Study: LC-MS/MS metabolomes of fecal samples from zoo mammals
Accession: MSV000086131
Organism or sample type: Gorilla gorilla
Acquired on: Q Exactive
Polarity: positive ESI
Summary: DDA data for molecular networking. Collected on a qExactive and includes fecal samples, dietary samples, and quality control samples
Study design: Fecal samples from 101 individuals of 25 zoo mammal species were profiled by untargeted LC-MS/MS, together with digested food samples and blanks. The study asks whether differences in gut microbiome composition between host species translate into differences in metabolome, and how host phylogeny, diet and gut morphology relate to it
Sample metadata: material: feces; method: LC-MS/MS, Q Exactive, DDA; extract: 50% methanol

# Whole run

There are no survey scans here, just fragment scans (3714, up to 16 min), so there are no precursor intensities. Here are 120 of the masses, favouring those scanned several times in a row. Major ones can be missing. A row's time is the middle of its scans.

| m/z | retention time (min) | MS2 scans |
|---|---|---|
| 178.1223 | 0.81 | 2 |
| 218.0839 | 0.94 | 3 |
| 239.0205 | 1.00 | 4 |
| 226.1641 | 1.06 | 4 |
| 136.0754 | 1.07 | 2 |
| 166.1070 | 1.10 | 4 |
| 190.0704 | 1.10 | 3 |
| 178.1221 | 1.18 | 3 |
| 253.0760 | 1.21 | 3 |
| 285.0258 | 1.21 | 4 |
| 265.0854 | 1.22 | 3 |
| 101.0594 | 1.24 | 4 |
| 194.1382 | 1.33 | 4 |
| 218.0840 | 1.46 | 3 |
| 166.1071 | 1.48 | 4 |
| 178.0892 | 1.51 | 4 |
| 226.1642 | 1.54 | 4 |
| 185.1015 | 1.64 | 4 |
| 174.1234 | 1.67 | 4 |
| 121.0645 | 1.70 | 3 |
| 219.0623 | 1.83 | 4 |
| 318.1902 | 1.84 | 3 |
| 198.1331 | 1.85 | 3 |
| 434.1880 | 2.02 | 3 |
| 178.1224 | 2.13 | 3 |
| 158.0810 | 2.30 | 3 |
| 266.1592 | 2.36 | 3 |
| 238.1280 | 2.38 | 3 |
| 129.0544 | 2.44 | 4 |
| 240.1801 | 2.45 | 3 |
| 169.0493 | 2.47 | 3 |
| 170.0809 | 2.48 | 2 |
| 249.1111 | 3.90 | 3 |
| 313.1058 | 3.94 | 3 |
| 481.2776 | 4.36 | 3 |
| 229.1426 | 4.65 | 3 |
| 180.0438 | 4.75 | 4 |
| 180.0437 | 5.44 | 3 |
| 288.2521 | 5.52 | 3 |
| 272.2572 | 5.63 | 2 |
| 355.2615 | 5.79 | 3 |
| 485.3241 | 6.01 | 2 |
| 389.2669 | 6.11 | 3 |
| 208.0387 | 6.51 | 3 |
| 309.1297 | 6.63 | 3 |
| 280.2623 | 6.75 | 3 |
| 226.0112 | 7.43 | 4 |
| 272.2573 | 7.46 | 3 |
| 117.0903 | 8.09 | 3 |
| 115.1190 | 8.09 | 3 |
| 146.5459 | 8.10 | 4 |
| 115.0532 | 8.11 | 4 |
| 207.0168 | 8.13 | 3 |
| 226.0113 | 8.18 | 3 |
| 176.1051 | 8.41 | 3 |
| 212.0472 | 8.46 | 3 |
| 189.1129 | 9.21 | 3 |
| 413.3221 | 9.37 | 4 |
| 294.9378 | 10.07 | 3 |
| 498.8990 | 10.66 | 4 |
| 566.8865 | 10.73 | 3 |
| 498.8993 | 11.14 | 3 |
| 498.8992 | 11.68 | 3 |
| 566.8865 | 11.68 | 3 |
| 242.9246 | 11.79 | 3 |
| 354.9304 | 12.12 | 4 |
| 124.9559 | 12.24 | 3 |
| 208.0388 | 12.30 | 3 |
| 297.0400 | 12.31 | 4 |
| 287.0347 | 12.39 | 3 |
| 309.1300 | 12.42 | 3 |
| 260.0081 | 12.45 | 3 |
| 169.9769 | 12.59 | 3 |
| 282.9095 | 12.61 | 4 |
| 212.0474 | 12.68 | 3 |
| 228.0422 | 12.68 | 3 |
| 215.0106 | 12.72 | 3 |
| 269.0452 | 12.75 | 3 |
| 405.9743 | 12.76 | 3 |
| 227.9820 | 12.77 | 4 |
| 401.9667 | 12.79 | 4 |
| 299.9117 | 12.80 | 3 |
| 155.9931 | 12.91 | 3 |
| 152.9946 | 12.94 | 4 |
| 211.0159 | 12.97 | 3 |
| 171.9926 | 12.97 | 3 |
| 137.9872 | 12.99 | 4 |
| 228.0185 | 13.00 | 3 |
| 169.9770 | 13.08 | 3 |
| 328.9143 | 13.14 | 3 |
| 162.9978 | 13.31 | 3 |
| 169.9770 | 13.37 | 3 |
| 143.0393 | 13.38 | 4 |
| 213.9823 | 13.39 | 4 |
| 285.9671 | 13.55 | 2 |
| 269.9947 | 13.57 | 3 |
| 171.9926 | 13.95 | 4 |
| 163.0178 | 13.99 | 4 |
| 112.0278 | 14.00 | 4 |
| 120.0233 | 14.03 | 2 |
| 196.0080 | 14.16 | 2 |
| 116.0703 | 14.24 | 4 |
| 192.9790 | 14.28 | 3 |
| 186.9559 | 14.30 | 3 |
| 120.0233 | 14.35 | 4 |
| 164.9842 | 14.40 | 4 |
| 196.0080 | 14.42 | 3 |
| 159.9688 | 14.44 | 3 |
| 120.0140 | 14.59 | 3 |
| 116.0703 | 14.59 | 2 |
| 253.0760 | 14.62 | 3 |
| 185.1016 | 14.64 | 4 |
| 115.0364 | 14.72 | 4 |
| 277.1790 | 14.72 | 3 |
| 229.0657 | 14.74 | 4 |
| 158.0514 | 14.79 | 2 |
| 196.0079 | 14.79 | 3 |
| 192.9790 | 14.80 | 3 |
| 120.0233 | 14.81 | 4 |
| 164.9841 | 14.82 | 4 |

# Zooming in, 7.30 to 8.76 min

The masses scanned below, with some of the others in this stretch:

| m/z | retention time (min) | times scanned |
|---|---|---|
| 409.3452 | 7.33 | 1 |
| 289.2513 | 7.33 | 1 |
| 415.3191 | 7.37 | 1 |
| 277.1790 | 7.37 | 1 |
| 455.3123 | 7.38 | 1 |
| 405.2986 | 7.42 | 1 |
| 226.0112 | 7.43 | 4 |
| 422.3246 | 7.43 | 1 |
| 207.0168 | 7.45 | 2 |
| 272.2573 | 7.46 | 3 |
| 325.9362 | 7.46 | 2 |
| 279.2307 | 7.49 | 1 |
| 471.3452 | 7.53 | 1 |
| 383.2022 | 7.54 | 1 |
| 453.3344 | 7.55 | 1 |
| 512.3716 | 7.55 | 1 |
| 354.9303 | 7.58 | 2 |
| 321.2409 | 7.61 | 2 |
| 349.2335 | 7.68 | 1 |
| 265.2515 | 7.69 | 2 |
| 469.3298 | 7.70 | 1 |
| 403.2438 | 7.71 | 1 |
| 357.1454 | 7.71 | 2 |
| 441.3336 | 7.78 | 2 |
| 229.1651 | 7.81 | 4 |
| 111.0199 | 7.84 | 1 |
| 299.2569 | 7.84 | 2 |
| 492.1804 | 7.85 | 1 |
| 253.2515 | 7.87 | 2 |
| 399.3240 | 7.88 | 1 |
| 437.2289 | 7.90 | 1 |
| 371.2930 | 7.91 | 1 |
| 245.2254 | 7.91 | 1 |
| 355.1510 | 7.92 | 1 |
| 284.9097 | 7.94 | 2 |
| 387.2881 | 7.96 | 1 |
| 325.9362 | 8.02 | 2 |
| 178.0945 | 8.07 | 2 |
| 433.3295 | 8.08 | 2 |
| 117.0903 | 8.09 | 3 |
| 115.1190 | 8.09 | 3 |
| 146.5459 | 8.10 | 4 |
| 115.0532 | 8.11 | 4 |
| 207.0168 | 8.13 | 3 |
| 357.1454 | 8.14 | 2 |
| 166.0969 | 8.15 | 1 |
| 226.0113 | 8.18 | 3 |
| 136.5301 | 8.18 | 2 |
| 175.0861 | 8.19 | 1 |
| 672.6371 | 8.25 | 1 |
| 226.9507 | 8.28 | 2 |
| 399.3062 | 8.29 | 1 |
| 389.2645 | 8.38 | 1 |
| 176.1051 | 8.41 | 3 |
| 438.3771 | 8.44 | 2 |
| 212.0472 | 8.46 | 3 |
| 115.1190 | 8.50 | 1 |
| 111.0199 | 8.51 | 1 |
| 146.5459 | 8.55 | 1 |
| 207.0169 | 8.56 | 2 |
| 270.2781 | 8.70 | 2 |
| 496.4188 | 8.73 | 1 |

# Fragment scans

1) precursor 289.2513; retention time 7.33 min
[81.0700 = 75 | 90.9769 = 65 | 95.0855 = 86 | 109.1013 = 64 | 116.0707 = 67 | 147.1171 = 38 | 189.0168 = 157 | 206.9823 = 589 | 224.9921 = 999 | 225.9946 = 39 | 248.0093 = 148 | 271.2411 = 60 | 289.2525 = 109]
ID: The ion is C20H33O+. A better scan would help confirm this. Much of the strong signal is not assigned to this ion.

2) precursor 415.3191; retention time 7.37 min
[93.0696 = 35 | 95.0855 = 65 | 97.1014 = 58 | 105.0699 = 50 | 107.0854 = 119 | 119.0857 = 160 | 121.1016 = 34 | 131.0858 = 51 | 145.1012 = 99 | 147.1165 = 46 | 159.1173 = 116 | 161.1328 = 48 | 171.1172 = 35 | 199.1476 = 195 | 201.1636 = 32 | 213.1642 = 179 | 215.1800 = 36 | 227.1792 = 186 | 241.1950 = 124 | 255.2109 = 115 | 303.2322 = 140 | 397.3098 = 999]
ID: The ion is C27H43O3+. Class: Steroids and steroid derivatives.
Peak formulas, by exact mass:
  397.3098 C27H41O2+ (loss of H2O)
  303.2322 C20H31O2+
  255.2109 C19H27+
  241.1950 C18H25+
  227.1792 C17H23+
  213.1642 C16H21+
  199.1476 C15H19+
  161.1328 C12H17+
  159.1173 C12H15+
  147.1165 C11H15+
  145.1012 C11H13+
  131.0858 C10H11+
  119.0857 C9H11+
  107.0854 C8H11+
  105.0699 C8H9+
  97.1014 C7H13+
  95.0855 C7H11+

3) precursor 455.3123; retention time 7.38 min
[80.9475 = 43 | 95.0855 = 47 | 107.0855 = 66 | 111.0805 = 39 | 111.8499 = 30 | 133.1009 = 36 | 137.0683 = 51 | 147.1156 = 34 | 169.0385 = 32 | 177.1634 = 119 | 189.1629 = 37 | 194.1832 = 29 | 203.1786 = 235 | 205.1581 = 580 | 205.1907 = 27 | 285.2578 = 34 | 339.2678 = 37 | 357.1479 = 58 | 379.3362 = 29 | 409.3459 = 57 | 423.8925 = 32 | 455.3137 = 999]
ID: Best ion formula, uncertain: C29H43O4+. A better scan would help confirm this.
Peak formulas, by exact mass:
  455.3137 precursor
  339.2678 C24H35O+
  285.2578 C21H33+
  205.1581 C14H21O+
  203.1786 C15H23+
  189.1629 C14H21+
  177.1634 C13H21+
  133.1009 C10H13+
  111.0805 C7H11O+
  107.0855 C8H11+
  95.0855 C7H11+

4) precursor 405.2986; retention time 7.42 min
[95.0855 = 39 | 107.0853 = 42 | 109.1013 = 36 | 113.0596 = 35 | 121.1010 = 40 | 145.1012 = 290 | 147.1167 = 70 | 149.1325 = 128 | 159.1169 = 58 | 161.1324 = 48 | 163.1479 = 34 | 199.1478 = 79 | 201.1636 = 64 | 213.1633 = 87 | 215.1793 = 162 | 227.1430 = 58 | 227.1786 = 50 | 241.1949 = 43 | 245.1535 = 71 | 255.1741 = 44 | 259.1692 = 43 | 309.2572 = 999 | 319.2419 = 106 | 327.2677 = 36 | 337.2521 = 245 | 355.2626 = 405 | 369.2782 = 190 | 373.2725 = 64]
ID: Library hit: methyl (3alpha)-3-hydroxy-12-oxocholan-24-oate; C25H40O4; [M+H]+; COC(=O)CCC(C)C1CCC2C3CCC4CC(O)CCC4(C)C3CC(=O)C12C. Belongs to Lipids and lipid-like molecules / Steroids and steroid derivatives.
Peak formulas, by exact mass:
  373.2725 C24H37O3+ (loss of CH4O)
  369.2782 C25H37O2+ (loss of 2 H2O)
  355.2626 C24H35O2+
  337.2521 C24H33O+
  327.2677 C23H35O+ (loss of C2H6O3)
  319.2419 C24H31+
  309.2572 C23H33+
  259.1692 C17H23O2+
  245.1535 C16H21O2+
  241.1949 C18H25+
  227.1786 C17H23+
  215.1793 C16H23+
  213.1633 C16H21+
  201.1636 C15H21+
  199.1478 C15H19+
  163.1479 C12H19+
  161.1324 C12H17+
  159.1169 C12H15+
  149.1325 C11H17+
  147.1167 C11H15+
  145.1012 C11H13+
  121.1010 C9H13+
  113.0596 C6H9O2+
  109.1013 C8H13+
  107.0853 C8H11+
  95.0855 C7H11+

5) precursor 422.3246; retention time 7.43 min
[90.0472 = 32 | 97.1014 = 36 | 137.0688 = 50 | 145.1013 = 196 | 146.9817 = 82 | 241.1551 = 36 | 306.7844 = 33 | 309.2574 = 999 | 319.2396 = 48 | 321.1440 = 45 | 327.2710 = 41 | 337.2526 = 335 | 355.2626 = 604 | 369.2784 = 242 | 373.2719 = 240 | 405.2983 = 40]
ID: Appears at about the same time as scan 4, and the two masses fit one molecule, C25H40O4, as [M+H]+ there and [M+NH4]+ here. Likely methyl (3alpha)-3-hydroxy-12-oxocholan-24-oate, COC(=O)CCC(C)C1CCC2C3CCC4CC(O)CCC4(C)C3CC(=O)C12C or a close isomer (C25H40O4, [M+NH4]+). Class: Steroids and steroid derivatives.
Ranked candidates for C25H40O4 [M+NH4]+:
  methyl (3alpha)-3-hydroxy-12-oxocholan-24-oate, COC(=O)CCC(C)C1CCC2C3CCC4CC(O)CCC4(C)C3CC(=O)C12C, p=29%
  COC1CCC2(C)C(CCC3C2CC(=O)C2(C)C(C(C)CCC(=O)O)CCC32)C1, p=8%
  COC(=O)CCC(C)C1CCC2C3CCC4CCCCC4(C)C3C(O)C(=O)C12C, p=7%
  other, p=56%
Peak formulas, by exact mass:
  405.2983 C25H41O4+ (loss of NH3)
  369.2784 C25H37O2+ (loss of 2 H2O + NH3)
  355.2626 C24H35O2+
  337.2526 C24H33O+
  309.2574 C23H33+
  145.1013 C11H13+

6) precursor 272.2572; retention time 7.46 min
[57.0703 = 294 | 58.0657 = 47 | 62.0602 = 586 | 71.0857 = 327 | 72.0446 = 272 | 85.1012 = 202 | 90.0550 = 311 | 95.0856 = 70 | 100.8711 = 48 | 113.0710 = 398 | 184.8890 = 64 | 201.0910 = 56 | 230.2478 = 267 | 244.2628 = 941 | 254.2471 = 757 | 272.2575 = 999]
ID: [M+H]+ of NAE 14:0, C16H33NO2 (rule-based lipid annotation).
Peak formulas, by exact mass:
  272.2575 precursor
  254.2471 C16H32NO+ (loss of H2O)
  244.2628 C15H34NO+ (loss of CO)
  230.2478 C14H32NO+ (loss of C2H2O)
  95.0856 C7H11+
  90.0550 C3H8NO2+
  85.1012 C6H13+
  72.0446 C3H6NO+
  71.0857 C5H11+
  62.0602 C2H8NO+
  58.0657 C3H8N+
  57.0703 C4H9+

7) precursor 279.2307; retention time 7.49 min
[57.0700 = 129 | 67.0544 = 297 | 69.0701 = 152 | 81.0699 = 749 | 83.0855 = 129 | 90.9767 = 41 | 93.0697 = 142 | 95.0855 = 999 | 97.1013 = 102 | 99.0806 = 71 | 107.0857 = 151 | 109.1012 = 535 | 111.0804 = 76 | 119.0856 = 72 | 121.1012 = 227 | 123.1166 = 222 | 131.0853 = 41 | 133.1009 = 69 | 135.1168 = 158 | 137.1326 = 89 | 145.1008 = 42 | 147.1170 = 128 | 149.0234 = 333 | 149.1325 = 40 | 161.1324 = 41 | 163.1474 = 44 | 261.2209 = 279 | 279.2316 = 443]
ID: The ion is C18H31O2+. Class: Fatty Acyls.
Peak formulas, by exact mass:
  279.2316 precursor
  261.2209 C18H29O+ (loss of H2O)
  163.1474 C12H19+
  161.1324 C12H17+
  147.1170 C11H15+
  145.1008 C11H13+
  137.1326 C10H17+
  135.1168 C10H15+
  133.1009 C10H13+
  131.0853 C10H11+
  123.1166 C9H15+
  121.1012 C9H13+
  119.0856 C9H11+
  111.0804 C7H11O+
  109.1012 C8H13+
  107.0857 C8H11+
  99.0806 C6H11O+
  97.1013 C7H13+
  95.0855 C7H11+
  93.0697 C7H9+
  83.0855 C6H11+
  81.0699 C6H9+
  69.0701 C5H9+
  67.0544 C5H7+
  57.0700 C4H9+

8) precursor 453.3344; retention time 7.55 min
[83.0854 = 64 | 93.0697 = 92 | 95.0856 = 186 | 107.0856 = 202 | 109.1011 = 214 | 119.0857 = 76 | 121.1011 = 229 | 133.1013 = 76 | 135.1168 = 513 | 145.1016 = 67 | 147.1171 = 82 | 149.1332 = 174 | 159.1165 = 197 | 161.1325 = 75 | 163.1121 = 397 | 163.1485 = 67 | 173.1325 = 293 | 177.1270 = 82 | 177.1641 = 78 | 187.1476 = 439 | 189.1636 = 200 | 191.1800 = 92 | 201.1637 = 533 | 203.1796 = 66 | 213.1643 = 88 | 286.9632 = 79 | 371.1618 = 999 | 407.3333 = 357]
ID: The ion is C30H45O3+.
Peak formulas, by exact mass:
  213.1643 C16H21+
  203.1796 C15H23+
  201.1637 C15H21+
  191.1800 C14H23+
  189.1636 C14H21+
  187.1476 C14H19+
  177.1641 C13H21+
  177.1270 C12H17O+
  173.1325 C13H17+
  163.1485 C12H19+
  163.1121 C11H15O+
  161.1325 C12H17+
  159.1165 C12H15+
  149.1332 C11H17+
  147.1171 C11H15+
  145.1016 C11H13+
  135.1168 C10H15+
  133.1013 C10H13+
  121.1011 C9H13+
  119.0857 C9H11+
  109.1011 C8H13+
  107.0856 C8H11+
  95.0856 C7H11+
  93.0697 C7H9+
  83.0854 C6H11+

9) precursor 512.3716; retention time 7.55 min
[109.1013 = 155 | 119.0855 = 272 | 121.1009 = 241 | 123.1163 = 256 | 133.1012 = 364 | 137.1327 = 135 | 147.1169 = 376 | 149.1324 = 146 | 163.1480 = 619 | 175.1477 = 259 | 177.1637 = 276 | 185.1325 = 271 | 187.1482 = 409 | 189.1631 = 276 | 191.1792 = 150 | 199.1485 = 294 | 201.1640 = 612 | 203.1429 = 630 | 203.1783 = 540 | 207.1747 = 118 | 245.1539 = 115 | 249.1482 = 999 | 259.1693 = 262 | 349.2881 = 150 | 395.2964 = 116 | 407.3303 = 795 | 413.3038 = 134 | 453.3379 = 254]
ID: Best ion formula, uncertain: C32H50NO4+.
Peak formulas, by exact mass:
  453.3379 C30H45O3+ (loss of C2H5NO)
  413.3038 C27H41O3+ (loss of C5H9NO)
  407.3303 C29H43O+
  349.2881 C26H37+
  259.1693 C17H23O2+
  249.1482 C15H21O3+
  245.1539 C16H21O2+
  207.1747 C14H23O+
  203.1429 C14H19O+
  201.1640 C15H21+
  199.1485 C15H19+
  191.1792 C14H23+
  189.1631 C14H21+
  187.1482 C14H19+
  185.1325 C14H17+
  177.1637 C13H21+
  175.1477 C13H19+
  163.1480 C12H19+
  149.1324 C11H17+
  147.1169 C11H15+
  137.1327 C10H17+
  133.1012 C10H13+
  123.1163 C9H15+
  121.1009 C9H13+
  119.0855 C9H11+
  109.1013 C8H13+

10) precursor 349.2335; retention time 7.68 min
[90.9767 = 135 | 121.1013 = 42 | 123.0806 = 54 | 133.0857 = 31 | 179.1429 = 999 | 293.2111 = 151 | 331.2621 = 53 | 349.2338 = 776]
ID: Ion C19H34NaO4+, likely [M+Na]+ of C19H34O4; structure open. A better scan would help confirm this.
Peak formulas, by exact mass:
  349.2338 precursor
  293.2111 C18H29O3+
  179.1429 C12H19O+
  123.0806 C8H11O+
  121.1013 C9H13+

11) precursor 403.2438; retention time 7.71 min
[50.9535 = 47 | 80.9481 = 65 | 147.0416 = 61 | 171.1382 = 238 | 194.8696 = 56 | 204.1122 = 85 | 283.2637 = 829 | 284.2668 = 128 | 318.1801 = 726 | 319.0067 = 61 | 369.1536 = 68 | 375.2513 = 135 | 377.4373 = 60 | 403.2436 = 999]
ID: Neutral losses: CO to 375.2513. By mass alone: 171.1382 C10H19O2+. Formula candidates: C22H36NaO5+, score 0.12. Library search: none.

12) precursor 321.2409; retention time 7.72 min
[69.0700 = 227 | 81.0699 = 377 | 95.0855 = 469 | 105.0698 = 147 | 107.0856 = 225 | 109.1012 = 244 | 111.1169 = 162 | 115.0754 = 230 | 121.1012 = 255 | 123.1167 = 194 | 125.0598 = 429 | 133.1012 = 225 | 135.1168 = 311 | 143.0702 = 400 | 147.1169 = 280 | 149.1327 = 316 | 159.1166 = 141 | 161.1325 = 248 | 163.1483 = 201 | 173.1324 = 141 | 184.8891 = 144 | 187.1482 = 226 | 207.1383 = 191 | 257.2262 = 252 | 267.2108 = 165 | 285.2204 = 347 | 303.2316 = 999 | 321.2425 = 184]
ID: The ion is C20H33O3+.
Peak formulas, by exact mass:
  321.2425 precursor
  303.2316 C20H31O2+ (loss of H2O)
  285.2204 C20H29O+ (loss of 2 H2O)
  267.2108 C20H27+ (loss of 3 H2O)
  257.2262 C19H29+ (loss of CH2O2 + H2O)
  207.1383 C13H19O2+
  187.1482 C14H19+
  173.1324 C13H17+
  163.1483 C12H19+
  161.1325 C12H17+
  159.1166 C12H15+
  149.1327 C11H17+
  147.1169 C11H15+
  143.0702 C7H11O3+
  135.1168 C10H15+
  133.1012 C10H13+
  125.0598 C7H9O2+
  123.1167 C9H15+
  121.1012 C9H13+
  115.0754 C6H11O2+
  111.1169 C8H15+
  109.1012 C8H13+
  107.0856 C8H11+
  105.0698 C8H9+
  95.0855 C7H11+
  81.0699 C6H9+
  69.0700 C5H9+

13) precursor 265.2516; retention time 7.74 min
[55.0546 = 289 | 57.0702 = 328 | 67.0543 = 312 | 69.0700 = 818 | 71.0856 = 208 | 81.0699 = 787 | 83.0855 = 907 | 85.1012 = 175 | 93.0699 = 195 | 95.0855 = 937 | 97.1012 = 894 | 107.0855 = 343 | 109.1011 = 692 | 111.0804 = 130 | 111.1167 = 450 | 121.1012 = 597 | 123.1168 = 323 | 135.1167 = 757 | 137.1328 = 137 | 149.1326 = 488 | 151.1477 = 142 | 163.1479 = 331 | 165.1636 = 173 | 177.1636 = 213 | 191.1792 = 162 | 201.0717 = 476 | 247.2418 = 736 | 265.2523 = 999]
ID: Lipid FA 18:1 (C18H34O2, [M+H-H2O]+), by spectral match. Class: fatty acid.
Peak formulas, by exact mass:
  265.2523 precursor
  247.2418 C18H31+ (loss of H2O)
  191.1792 C14H23+ (loss of C4H10O)
  177.1636 C13H21+ (loss of C5H12O)
  165.1636 C12H21+
  163.1479 C12H19+
  151.1477 C11H19+
  149.1326 C11H17+
  137.1328 C10H17+
  135.1167 C10H15+
  123.1168 C9H15+
  121.1012 C9H13+
  111.1167 C8H15+
  111.0804 C7H11O+
  109.1011 C8H13+
  107.0855 C8H11+
  97.1012 C7H13+
  95.0855 C7H11+
  93.0699 C7H9+
  85.1012 C6H13+
  83.0855 C6H11+
  81.0699 C6H9+
  71.0856 C5H11+
  69.0700 C5H9+
  67.0543 C5H7+
  57.0702 C4H9+
  55.0546 C4H7+

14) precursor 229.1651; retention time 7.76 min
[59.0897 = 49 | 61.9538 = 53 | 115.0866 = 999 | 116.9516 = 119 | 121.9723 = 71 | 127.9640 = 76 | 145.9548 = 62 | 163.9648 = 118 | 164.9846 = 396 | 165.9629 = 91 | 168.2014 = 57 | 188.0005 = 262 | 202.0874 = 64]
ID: The ion is C10H21N4O2+.
Peak formulas, by exact mass:
  115.0866 C5H11N2O+

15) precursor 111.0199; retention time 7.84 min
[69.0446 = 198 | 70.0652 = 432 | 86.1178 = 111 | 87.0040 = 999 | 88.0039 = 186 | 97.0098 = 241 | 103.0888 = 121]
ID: No confident formula. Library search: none.

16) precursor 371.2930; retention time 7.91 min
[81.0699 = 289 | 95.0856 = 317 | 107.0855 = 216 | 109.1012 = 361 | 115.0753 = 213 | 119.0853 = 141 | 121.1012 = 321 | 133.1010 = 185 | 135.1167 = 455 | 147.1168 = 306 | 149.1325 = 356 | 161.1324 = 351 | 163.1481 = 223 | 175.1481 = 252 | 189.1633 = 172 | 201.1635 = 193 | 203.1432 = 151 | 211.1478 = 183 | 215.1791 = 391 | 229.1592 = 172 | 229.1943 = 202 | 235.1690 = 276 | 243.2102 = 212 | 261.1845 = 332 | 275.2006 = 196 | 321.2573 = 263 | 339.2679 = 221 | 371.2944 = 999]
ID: Likely Methyl Deoxycholate, COC(=O)CCC(C)C1CCC2C3CCC4CC(O)CCC4(C)C3CC(O)C12C or a close isomer (C25H42O4, [M+H-2H2O]+).
Ranked candidates:
  Methyl Deoxycholate, COC(=O)CCC(C)C1CCC2C3CCC4CC(O)CCC4(C)C3CC(O)C12C as [M+H-2H2O]+, p=48%
  COC(=O)CCC(C)C1CCC2C3C(O)CC4CC(O)CCC4(C)C3CCC12C as [M+H-2H2O]+, p=6%
  COC(=O)CCC(C)C1CCC2C3CCC4C=CCCC4(C)C3CC(O)C12C as [M+H-H2O]+, p=5%
  COC(=O)CCC(C)C1CCC2C3CCC4CC(O)CCC4(C)C3C(O)CC12C as [M+H-2H2O]+, p=5%
  CC(CCC(=O)O)C1(C)CCC2C3C(O)CC4CC(O)CCC4(C)C3CCC21C as [M+H-2H2O]+, p=3%
  other, p=33%
Peak formulas, by exact mass:
  371.2944 precursor
  339.2679 C24H35O+ (loss of CH4O)
  321.2573 C24H33+
  275.2006 C18H27O2+ (loss of C7H12)
  261.1845 C17H25O2+
  243.2102 C18H27+
  235.1690 C15H23O2+
  229.1943 C17H25+
  229.1592 C16H21O+
  215.1791 C16H23+
  211.1478 C16H19+
  203.1432 C14H19O+
  201.1635 C15H21+
  189.1633 C14H21+
  175.1481 C13H19+
  163.1481 C12H19+
  161.1324 C12H17+
  149.1325 C11H17+
  147.1168 C11H15+
  135.1167 C10H15+
  133.1010 C10H13+
  121.1012 C9H13+
  119.0853 C9H11+
  115.0753 C6H11O2+
  109.1012 C8H13+
  107.0855 C8H11+
  95.0856 C7H11+
  81.0699 C6H9+

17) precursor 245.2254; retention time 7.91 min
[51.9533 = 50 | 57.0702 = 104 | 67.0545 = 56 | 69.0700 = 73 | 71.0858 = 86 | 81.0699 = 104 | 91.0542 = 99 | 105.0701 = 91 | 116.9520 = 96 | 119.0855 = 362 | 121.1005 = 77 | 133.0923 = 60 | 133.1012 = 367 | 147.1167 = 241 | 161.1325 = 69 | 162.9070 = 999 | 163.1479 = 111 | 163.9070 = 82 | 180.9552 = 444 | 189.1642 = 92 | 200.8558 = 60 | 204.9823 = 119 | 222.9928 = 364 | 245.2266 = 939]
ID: The ion is C18H29+. This ion alone may not settle the call.

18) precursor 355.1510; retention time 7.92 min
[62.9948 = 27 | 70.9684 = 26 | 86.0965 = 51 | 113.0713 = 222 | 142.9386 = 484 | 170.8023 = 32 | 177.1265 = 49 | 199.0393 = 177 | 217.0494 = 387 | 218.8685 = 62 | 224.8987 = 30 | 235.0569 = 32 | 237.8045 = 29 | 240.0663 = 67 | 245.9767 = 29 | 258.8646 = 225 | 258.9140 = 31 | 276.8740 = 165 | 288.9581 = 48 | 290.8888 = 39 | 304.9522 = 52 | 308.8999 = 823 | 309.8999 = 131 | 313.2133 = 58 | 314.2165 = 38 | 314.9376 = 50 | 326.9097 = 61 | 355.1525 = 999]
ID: By mass alone: 113.0713 C5H9N2O+, 86.0965 C5H12N+. No confident formula. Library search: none.

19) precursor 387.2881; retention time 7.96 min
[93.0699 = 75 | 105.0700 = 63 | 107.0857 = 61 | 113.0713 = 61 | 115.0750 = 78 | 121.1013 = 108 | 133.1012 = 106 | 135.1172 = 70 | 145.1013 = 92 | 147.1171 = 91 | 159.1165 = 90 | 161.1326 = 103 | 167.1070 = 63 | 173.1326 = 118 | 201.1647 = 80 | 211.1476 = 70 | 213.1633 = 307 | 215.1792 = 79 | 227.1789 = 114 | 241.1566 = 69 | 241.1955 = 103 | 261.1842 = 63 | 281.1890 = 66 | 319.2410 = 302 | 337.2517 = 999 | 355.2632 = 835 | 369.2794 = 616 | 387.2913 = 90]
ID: [M+H-2H2O]+ of C25H42O5; a weak lead is Cholic Acid, Methyl Ester, COC(=O)CCC(C)C1CCC2C3C(O)CC4CC(O)CCC4(C)C3CC(O)C12C or something close to it. Class: Steroids and steroid derivatives.
Peak formulas, by exact mass:
  387.2913 precursor
  369.2794 C25H37O2+ (loss of H2O)
  355.2632 C24H35O2+ (loss of CH4O)
  337.2517 C24H33O+
  319.2410 C24H31+
  261.1842 C17H25O2+
  241.1955 C18H25+
  227.1789 C17H23+
  215.1792 C16H23+
  213.1633 C16H21+
  211.1476 C16H19+
  201.1647 C15H21+
  173.1326 C13H17+
  167.1070 C10H15O2+
  161.1326 C12H17+
  159.1165 C12H15+
  147.1171 C11H15+
  145.1013 C11H13+
  135.1172 C10H15+
  133.1012 C10H13+
  121.1013 C9H13+
  115.0750 C6H11O2+
  107.0857 C8H11+
  105.0700 C8H9+
  93.0699 C7H9+

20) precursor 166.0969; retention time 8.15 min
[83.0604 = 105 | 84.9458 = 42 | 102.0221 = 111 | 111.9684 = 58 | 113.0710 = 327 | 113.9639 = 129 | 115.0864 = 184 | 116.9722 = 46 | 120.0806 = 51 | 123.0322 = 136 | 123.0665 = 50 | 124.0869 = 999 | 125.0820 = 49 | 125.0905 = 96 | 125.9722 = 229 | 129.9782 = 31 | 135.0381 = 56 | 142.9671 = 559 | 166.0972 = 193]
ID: Best ion formula, uncertain: C8H12N3O+.
Peak formulas, by exact mass:
  166.0972 precursor
  124.0869 C6H10N3+ (loss of C2H2O)
  113.0710 C5H9N2O+ (loss of C3H3N)
  83.0604 C4H7N2+ (loss of C4H5NO)

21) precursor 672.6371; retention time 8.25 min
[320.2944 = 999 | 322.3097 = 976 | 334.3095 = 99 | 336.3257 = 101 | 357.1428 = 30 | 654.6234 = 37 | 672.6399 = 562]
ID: Formula candidates: C43H82N3O2+, score 0.46. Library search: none.

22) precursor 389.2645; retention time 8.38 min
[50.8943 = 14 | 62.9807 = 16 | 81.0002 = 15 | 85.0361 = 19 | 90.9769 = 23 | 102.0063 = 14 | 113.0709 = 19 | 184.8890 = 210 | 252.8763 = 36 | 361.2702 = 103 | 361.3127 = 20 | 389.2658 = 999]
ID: The ion is C22H38NaO4+. This ion alone may not settle the call.

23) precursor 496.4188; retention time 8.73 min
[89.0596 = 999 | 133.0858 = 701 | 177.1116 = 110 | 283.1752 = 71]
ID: Ion C26H58NO7+, likely [M+NH4]+ of C26H54O7; structure open.
Peak formulas, by exact mass:
  283.1752 C12H27O7+

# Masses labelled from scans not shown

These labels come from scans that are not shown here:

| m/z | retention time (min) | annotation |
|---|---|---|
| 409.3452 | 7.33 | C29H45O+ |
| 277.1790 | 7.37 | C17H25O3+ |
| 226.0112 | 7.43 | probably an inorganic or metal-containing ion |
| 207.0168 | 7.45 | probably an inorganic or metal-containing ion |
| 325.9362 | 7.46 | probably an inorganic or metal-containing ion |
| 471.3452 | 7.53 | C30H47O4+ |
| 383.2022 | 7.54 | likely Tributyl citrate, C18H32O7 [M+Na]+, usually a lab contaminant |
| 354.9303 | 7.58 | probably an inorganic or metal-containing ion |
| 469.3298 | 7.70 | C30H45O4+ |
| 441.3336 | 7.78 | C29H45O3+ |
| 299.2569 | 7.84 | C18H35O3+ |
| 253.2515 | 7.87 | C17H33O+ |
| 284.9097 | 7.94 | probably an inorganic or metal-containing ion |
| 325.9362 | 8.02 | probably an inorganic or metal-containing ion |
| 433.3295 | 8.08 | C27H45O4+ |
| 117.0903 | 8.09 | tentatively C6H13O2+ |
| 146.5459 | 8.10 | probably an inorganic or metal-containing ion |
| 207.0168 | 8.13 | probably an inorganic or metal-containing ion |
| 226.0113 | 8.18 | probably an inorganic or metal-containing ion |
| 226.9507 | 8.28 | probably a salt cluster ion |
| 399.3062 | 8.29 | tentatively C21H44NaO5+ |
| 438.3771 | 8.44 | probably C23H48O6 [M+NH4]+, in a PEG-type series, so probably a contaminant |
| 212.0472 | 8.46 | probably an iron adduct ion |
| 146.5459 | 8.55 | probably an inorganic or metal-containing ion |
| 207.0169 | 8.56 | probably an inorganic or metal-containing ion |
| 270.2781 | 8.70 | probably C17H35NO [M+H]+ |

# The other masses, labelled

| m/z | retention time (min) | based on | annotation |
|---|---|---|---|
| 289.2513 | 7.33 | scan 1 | probably C20H33O+ (the spectrum may be mixed) |
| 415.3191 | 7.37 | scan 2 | C27H43O3+ |
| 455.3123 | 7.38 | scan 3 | tentatively C29H43O4+ |
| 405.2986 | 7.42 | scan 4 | putatively methyl (3alpha)-3-hydroxy-12-oxocholan-24-oate, C25H40O4 [M+H]+ |
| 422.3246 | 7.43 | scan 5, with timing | probably [M+NH4]+ of the molecule that gives 405.2986 (C25H40O4) |
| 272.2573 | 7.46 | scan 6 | NAE 14:0, C16H33NO2 [M+H]+ |
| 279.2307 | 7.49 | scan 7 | C18H31O2+ |
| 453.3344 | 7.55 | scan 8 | C30H45O3+ |
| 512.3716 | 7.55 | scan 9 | tentatively C32H50NO4+ |
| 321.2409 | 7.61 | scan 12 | C20H33O3+ |
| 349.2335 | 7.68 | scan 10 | probably C19H34O4 [M+Na]+ |
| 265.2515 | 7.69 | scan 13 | putatively FA 18:1, C18H34O2 [M+H-H2O]+ |
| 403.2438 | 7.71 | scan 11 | not assigned |
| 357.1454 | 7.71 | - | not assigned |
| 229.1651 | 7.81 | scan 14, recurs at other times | C10H21N4O2+ (perhaps background, or a peak's tail) |
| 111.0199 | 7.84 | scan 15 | not assigned |
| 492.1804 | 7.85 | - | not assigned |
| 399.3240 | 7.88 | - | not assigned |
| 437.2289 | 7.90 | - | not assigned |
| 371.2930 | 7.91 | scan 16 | likely Methyl Deoxycholate or an isomer, C25H42O4 [M+H-2H2O]+ |
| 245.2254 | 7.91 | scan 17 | probably C18H29+ |
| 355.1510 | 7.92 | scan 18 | not assigned |
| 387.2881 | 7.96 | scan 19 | tentatively Cholic Acid, Methyl Ester or an isomer, C25H42O5 [M+H-2H2O]+ |
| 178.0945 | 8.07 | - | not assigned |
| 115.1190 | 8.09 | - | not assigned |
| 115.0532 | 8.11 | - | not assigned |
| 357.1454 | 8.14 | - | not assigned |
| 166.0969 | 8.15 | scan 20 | tentatively C8H12N3O+ |
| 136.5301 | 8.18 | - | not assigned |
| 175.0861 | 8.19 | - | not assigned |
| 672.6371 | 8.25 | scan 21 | not assigned |
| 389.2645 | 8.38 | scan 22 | probably C22H38NaO4+ |
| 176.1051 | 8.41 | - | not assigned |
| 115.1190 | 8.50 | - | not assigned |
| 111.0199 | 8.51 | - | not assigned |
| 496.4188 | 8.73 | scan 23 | probably C26H54O7 [M+NH4]+ |

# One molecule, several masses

- At 7.42 min, 2 masses probably come from one molecule, putatively methyl (3alpha)-3-hydroxy-12-oxocholan-24-oate (C25H40O4): 405.2986 [M+H]+ and 422.3246 [M+NH4]+.